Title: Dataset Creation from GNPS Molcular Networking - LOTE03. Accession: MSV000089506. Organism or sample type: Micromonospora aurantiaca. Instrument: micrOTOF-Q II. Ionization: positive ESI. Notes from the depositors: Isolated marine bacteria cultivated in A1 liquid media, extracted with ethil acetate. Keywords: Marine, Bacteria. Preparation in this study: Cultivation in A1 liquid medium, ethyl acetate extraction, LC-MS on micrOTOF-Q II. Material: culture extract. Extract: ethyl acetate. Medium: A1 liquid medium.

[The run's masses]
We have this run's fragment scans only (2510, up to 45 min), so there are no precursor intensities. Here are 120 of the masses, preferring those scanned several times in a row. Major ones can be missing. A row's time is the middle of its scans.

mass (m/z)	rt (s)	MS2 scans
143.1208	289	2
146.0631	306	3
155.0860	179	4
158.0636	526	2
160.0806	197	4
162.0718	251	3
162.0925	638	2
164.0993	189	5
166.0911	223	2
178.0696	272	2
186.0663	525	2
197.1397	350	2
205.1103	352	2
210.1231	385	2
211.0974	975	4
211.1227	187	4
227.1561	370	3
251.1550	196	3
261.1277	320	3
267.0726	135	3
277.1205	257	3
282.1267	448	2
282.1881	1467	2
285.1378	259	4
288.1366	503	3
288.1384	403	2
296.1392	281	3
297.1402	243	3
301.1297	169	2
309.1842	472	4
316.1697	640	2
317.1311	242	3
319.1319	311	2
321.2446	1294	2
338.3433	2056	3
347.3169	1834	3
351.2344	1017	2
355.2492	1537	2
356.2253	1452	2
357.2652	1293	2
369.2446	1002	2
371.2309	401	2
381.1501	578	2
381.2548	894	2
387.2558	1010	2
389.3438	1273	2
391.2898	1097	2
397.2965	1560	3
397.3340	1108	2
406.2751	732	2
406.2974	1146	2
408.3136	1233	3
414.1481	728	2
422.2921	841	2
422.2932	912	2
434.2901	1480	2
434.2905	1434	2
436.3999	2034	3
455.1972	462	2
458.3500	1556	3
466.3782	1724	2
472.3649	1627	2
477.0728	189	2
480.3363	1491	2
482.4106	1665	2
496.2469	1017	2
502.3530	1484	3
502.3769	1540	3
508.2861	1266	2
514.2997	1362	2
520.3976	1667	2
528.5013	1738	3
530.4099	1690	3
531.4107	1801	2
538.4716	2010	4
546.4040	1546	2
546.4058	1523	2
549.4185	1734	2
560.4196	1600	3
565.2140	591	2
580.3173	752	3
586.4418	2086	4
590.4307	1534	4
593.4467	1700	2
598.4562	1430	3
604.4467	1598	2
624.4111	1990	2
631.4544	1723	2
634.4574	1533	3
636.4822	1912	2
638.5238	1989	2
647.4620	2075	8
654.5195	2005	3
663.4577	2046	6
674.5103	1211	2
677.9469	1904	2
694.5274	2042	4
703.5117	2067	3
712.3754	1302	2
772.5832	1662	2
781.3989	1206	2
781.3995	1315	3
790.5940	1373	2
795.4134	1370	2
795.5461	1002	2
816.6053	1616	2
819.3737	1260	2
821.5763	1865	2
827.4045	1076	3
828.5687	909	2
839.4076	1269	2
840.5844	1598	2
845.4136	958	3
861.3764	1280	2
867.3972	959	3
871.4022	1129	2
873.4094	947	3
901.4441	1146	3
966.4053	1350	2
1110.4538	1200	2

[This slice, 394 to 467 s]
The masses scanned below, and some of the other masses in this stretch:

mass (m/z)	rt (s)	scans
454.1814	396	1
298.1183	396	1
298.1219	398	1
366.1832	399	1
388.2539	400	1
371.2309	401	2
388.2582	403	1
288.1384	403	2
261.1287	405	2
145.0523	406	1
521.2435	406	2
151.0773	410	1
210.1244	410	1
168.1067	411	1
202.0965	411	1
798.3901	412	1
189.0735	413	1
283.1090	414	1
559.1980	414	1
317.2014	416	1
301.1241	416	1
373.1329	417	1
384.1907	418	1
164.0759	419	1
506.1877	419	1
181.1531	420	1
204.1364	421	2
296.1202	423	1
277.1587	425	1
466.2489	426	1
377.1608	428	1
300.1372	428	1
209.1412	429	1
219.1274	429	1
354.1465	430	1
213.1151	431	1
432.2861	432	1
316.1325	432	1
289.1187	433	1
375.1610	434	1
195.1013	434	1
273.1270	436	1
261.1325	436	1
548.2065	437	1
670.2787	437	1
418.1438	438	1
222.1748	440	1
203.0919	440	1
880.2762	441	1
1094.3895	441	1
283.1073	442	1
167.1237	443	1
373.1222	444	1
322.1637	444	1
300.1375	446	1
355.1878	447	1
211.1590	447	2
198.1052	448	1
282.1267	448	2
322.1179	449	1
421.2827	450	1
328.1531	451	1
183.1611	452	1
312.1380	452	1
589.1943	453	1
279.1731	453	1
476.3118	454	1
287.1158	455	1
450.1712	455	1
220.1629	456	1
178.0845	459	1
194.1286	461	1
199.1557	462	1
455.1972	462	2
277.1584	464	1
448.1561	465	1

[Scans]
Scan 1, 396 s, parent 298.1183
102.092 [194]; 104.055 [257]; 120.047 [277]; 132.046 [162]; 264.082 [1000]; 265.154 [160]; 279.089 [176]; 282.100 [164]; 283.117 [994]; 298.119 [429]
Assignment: Ion formula probably C16H16N3O3+. This scan alone may not settle the call. Some main peaks are unassigned, so the spectrum may be mixed.

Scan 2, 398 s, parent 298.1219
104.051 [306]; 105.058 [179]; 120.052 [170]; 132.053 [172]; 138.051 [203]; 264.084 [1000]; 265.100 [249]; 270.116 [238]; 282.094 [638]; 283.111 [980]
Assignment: Ion formula probably C16H16N3O3+. This scan alone may not settle the call. Some main peaks are unassigned, so the spectrum may be mixed.

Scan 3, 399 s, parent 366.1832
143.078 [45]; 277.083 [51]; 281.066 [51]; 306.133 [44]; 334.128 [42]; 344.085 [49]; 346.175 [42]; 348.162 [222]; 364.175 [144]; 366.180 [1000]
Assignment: Mass differences fit HF to 346.175. No confident formula. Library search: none.

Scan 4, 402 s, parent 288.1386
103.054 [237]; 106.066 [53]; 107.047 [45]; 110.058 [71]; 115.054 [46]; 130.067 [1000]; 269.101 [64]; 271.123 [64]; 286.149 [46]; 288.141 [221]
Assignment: Formula candidates: C12H22N3O3S+, score 0.23. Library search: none.

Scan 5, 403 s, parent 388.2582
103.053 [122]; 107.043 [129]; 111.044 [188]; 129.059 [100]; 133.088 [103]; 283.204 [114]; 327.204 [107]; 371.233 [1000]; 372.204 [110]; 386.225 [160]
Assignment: Mass differences fit NH3 to 371.233. Formula candidates: C22H34N3O3+, score 0.45; C20H35N3NaO3+, score 0.10. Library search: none.

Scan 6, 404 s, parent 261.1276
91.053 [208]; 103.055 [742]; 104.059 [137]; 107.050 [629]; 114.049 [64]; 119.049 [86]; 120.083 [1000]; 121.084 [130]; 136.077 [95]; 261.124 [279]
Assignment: Ion C14H17N2O3+, likely [M+H]+ of C14H16N2O3; structure open. Confidence 0.76.
Annotated peaks: 91.053: C7H7+; 103.055: C8H7+; 107.050: C7H7O+; 119.049: C8H7O+; 120.083: C8H10N+; 136.077: C8H10NO+; 261.124: precursor

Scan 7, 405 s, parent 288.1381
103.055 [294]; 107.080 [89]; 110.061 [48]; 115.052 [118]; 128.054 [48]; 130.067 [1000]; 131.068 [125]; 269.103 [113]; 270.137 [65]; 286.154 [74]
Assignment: Formula candidates: C12H22N3O3S+, score 0.12. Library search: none.

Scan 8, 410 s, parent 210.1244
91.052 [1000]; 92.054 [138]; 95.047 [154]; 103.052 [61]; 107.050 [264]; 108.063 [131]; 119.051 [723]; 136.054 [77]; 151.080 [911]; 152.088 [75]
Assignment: Ion formula probably C10H16N3O2+. Confidence 0.59.
Annotated peaks: 91.052: C2H7N2O2+; 103.052: C8H7+; 107.050: C7H7O+; 119.051: C8H7O+ (loss of C2H9N3O)
Possible structures for C10H15N3O2 [M+H]+ (probability): COc1cc(CCNC(=N)N)ccc1O (in silico), p=0.11; COc1ccc(CCNC(=N)N)cc1O (in silico), p=0.03; other, p=0.86

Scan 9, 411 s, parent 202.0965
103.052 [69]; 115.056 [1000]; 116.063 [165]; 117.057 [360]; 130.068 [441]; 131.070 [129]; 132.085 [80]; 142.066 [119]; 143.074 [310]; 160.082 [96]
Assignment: Ion formula probably C11H12N3O+. The call may need more than this one scan. Confidence 0.71.
Annotated peaks: 115.056: C9H7+ (loss of C2H5N3O); 142.066: C10H8N+ (loss of CH4N2O)

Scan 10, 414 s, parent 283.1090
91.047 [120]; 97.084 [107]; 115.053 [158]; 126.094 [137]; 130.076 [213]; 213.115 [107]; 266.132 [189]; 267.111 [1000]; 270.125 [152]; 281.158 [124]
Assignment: Ion formula probably C16H15N2O3+. This scan alone may not settle the call.

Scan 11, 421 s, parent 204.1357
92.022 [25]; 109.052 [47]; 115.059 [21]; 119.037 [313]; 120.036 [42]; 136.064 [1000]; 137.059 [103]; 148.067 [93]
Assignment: Formula candidates: C8H18N3O3+, score 0.15. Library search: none.

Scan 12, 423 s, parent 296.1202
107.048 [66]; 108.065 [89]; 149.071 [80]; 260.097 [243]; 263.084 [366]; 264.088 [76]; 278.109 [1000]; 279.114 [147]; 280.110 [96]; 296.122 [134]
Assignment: Mass differences fit H2O to 278.109, 2 H2O to 260.097. Low-mass fragments fit 108.065 C3H10NO3+. No confident formula. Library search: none.

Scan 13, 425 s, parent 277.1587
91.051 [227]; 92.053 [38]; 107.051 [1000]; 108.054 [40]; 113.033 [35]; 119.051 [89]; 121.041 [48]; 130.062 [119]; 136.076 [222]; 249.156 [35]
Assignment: The ion is C15H21N2O3+. This scan alone may not settle the call. Some main peaks are unassigned, so the spectrum may be mixed.

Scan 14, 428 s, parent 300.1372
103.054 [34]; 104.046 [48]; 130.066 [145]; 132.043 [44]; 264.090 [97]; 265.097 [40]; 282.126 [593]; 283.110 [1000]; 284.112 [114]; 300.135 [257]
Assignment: Ion C16H18N3O3+, likely [M+H]+ of C16H17N3O3; structure open. This scan alone may not settle the call. Confidence 0.75.
Annotated peaks: 130.066: C9H8N+; 132.043: C8H6NO+; 282.126: C16H16N3O2+ (loss of H2O); 283.110: C16H15N2O3+ (loss of NH3); 300.135: precursor
Possible structures for C16H17N3O3 [M+H]+ (probability): O=C1C2CC3(O)c4ccccc4NC3N2C(=O)C2CCCN12, p=0.18; O=C1NC(CC23OC2Nc2ccccc23)C(=O)N2CCCC12 (in silico), p=0.05; CC12CCC(=O)N1C(Cc1c[nH]c3ccccc13)C(=O)N2O, p=0.03; other, p=0.74

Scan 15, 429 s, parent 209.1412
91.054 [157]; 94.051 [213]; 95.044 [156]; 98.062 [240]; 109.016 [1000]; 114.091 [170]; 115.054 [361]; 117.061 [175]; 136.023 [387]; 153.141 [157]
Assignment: No confident formula. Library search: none.

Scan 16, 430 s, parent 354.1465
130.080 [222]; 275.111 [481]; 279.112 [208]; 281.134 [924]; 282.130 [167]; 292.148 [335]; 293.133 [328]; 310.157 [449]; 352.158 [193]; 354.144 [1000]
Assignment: Mass differences fit CO2 to 310.157, C2H5NO2 to 279.112. No confident formula. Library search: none.

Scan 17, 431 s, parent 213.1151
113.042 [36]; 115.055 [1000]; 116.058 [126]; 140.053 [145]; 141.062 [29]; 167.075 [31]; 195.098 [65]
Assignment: Formula candidates: C12H13N4+, score 0.15. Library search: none.

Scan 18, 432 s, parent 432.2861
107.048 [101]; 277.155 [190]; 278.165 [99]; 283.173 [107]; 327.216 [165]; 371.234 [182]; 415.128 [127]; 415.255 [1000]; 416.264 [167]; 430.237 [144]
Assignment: Mass differences fit NH3 to 415.255. No confident formula. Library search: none.

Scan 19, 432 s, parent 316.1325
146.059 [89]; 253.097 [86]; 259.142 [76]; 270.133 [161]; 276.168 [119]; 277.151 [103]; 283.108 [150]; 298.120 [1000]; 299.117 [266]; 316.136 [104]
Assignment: Mass differences fit H2O to 298.120. Formula candidates: C14H23NO5P+, score 0.82. If right, neutral C14H22NO5P, [M+H]+. Under C14H23NO5P+: assigned ions: 298.120 C14H21NO4P+, 253.097 C13H18O3P+, 146.059 C9H8NO+. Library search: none.

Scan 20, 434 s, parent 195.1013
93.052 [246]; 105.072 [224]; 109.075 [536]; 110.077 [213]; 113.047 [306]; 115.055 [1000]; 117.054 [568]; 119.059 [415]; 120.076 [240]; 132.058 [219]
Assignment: Mass differences fit C6H6 to 117.054. Low-mass fragments fit 117.054 C5H9O3+. No confident formula. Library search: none.

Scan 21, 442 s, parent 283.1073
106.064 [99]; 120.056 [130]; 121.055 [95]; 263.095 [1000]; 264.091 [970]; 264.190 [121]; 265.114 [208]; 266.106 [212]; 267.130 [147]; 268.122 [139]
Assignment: Ion formula probably C16H15N2O3+. Another ion of the same compound would help confirm this.

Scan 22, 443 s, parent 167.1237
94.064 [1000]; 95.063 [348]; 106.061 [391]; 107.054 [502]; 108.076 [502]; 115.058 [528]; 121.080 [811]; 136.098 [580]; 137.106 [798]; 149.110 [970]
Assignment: No confident formula. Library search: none.

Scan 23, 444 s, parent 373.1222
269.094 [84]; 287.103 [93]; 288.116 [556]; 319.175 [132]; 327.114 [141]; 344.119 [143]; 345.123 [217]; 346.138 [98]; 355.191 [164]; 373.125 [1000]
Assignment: Mass differences fit CH2O2 to 327.114. Formula candidates: C22H17N2O4+, score 0.15. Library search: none.

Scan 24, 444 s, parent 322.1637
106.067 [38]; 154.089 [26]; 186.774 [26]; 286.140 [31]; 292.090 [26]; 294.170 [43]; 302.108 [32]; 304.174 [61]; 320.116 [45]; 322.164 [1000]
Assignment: Mass differences fit CO to 294.170, 2 H2O to 286.140. No confident formula. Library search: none.

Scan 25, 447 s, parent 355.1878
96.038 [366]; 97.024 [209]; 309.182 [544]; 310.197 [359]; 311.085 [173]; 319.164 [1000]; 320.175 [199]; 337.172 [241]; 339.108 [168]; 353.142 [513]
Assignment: Mass differences fit 2 H2O to 319.164, CH2O2 to 309.182. No confident formula. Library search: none.

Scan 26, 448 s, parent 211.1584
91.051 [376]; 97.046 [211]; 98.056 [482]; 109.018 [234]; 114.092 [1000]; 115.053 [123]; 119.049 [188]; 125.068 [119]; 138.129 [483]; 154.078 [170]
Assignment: Low-mass fragments fit 138.129 C9H16N+. No confident formula. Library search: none.

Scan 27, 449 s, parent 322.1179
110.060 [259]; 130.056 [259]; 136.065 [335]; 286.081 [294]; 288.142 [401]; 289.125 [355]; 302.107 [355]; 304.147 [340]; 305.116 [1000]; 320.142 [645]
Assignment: The ion is C16H17N3NaO3+. Another ion of the same compound would help confirm this.

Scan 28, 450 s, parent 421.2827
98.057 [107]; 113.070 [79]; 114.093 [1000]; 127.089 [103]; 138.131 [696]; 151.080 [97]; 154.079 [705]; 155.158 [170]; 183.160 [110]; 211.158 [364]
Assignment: Ion formula probably C22H37N4O4+. Confidence 0.65.
Annotated peaks: 113.070: C5H9N2O+; 114.093: C6H12NO+; 183.160: C9H19N4+

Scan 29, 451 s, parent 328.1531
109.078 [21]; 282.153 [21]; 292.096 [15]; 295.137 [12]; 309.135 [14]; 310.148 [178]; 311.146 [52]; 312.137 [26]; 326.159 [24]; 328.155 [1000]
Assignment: Ion formula probably C19H22NO4+.

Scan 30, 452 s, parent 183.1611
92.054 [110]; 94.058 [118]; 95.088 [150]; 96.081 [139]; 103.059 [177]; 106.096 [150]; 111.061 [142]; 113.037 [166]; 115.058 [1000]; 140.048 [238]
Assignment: No confident formula. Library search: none.

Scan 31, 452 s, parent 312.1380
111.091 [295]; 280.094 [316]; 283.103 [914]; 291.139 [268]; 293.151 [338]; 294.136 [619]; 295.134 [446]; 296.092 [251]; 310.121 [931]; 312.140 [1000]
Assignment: No confident formula. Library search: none.

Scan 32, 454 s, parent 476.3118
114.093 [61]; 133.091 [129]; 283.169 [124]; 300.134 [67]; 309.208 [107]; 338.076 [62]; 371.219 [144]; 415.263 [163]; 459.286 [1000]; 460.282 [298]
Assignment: Mass differences fit NH3 to 459.286. Formula candidates: C30H39FN3O+, score 0.15. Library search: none.

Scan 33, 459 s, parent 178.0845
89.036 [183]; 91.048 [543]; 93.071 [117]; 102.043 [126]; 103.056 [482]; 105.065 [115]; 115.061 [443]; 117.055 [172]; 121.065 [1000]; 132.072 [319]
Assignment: Low-mass fragments fit 93.071 C7H9+. No confident formula. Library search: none.

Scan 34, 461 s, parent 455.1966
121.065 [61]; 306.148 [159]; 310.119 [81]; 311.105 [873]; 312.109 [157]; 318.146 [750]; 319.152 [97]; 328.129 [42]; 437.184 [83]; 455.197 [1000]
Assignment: Formula candidates: C23H27N4O6+, score 0.18. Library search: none.

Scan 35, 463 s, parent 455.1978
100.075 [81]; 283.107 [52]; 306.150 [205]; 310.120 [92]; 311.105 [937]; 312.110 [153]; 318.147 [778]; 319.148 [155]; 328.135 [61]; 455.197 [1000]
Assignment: Formula candidates: C18H36N2O7PS+, score 0.12. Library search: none.

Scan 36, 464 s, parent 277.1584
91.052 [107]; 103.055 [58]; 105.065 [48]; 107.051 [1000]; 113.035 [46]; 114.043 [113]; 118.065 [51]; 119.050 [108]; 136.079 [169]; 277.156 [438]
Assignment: [M+H]+ of C15H20N2O3; probably Cyclo(Tyr-Leu), CC(C)CC1NC(=O)C(Cc2ccc(O)cc2)NC1=O or a near isomer. Confidence 0.77. Likely class: Carboxylic acids and derivatives.
Annotated peaks: 91.052: C2H7N2O2+; 103.055: C8H7+; 105.065: C3H9N2O2+; 107.051: C7H7O+; 113.035: C4H5N2O2+; 118.065: C8H8N+; 119.050: C8H7O+; 277.156: precursor

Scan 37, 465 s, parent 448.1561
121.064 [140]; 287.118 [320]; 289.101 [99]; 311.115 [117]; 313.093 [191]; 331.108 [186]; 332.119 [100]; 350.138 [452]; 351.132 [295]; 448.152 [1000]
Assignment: Formula candidates: C22H27NO7P+, score 0.66; C21H26N3O6S+, score 0.13. If right, neutral C22H26NO7P, [M+H]+. Under C22H27NO7P+: peaks explained: 331.108 C18H20O4P+, 289.101 C16H18O3P+, 121.064 C8H9O+. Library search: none.

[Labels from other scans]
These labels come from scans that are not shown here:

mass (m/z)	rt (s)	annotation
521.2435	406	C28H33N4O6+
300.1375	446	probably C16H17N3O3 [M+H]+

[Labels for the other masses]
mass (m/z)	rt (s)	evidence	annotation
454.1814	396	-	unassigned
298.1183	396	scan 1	tentatively C16H16N3O3+ (the spectrum may be mixed)
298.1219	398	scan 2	tentatively C16H16N3O3+ (the spectrum may be mixed)
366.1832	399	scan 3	unassigned
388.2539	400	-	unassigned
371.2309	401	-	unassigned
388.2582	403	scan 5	unassigned
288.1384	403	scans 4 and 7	unassigned
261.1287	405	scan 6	probably C14H16N2O3 [M+H]+
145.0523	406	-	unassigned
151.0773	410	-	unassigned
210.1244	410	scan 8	tentatively C10H16N3O2+
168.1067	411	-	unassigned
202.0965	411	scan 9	tentatively C11H12N3O+
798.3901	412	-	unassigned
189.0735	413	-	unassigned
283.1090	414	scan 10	tentatively C16H15N2O3+
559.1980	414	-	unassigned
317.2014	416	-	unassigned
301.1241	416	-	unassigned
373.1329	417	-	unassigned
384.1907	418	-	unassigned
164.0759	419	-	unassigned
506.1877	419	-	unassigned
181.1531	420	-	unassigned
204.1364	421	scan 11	unassigned
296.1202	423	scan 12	unassigned
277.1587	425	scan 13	probably C15H21N2O3+ (the spectrum may be mixed)
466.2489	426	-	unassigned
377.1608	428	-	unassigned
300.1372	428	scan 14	probably C16H17N3O3 [M+H]+
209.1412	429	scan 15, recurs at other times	unassigned (perhaps background, or a peak's tail)
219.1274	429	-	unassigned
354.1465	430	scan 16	unassigned
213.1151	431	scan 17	unassigned
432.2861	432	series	likely a PEG-type polymer or detergent, in a series 44.026 Da apart in neutral mass
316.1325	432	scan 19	unassigned
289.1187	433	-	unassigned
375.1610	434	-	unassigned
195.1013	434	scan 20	unassigned
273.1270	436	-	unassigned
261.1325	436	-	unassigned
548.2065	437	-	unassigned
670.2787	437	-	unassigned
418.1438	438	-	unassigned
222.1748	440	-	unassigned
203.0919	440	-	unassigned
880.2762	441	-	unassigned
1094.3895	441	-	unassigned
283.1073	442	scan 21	tentatively C16H15N2O3+
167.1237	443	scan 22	unassigned
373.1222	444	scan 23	unassigned
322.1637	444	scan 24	unassigned
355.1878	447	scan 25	unassigned
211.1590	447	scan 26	unassigned
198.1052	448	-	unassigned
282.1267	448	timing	probably [M+H-H2O]+ of the molecule that gives 300.1375 (C16H17N3O3)
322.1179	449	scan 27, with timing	probably [M+Na]+ of the molecule that gives 300.1375 (C16H17N3O3)
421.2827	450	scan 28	tentatively C22H37N4O4+
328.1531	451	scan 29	tentatively C19H22NO4+
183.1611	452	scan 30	unassigned
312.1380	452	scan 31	unassigned
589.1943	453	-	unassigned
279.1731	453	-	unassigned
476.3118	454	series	likely a PEG-type polymer or detergent, in a series 44.026 Da apart in neutral mass
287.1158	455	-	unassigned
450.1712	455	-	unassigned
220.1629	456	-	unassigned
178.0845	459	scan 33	unassigned
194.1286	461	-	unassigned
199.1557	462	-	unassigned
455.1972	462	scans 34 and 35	unassigned
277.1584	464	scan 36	likely Cyclo(Tyr-Leu) or an isomer, C15H20N2O3 [M+H]+
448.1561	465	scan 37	unassigned

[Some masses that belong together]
- At 446 s, 3 masses probably come from one molecule, C16H17N3O3: 300.1375 [M+H]+, 322.1179 [M+Na]+ and 282.1267 [M+H-H2O]+.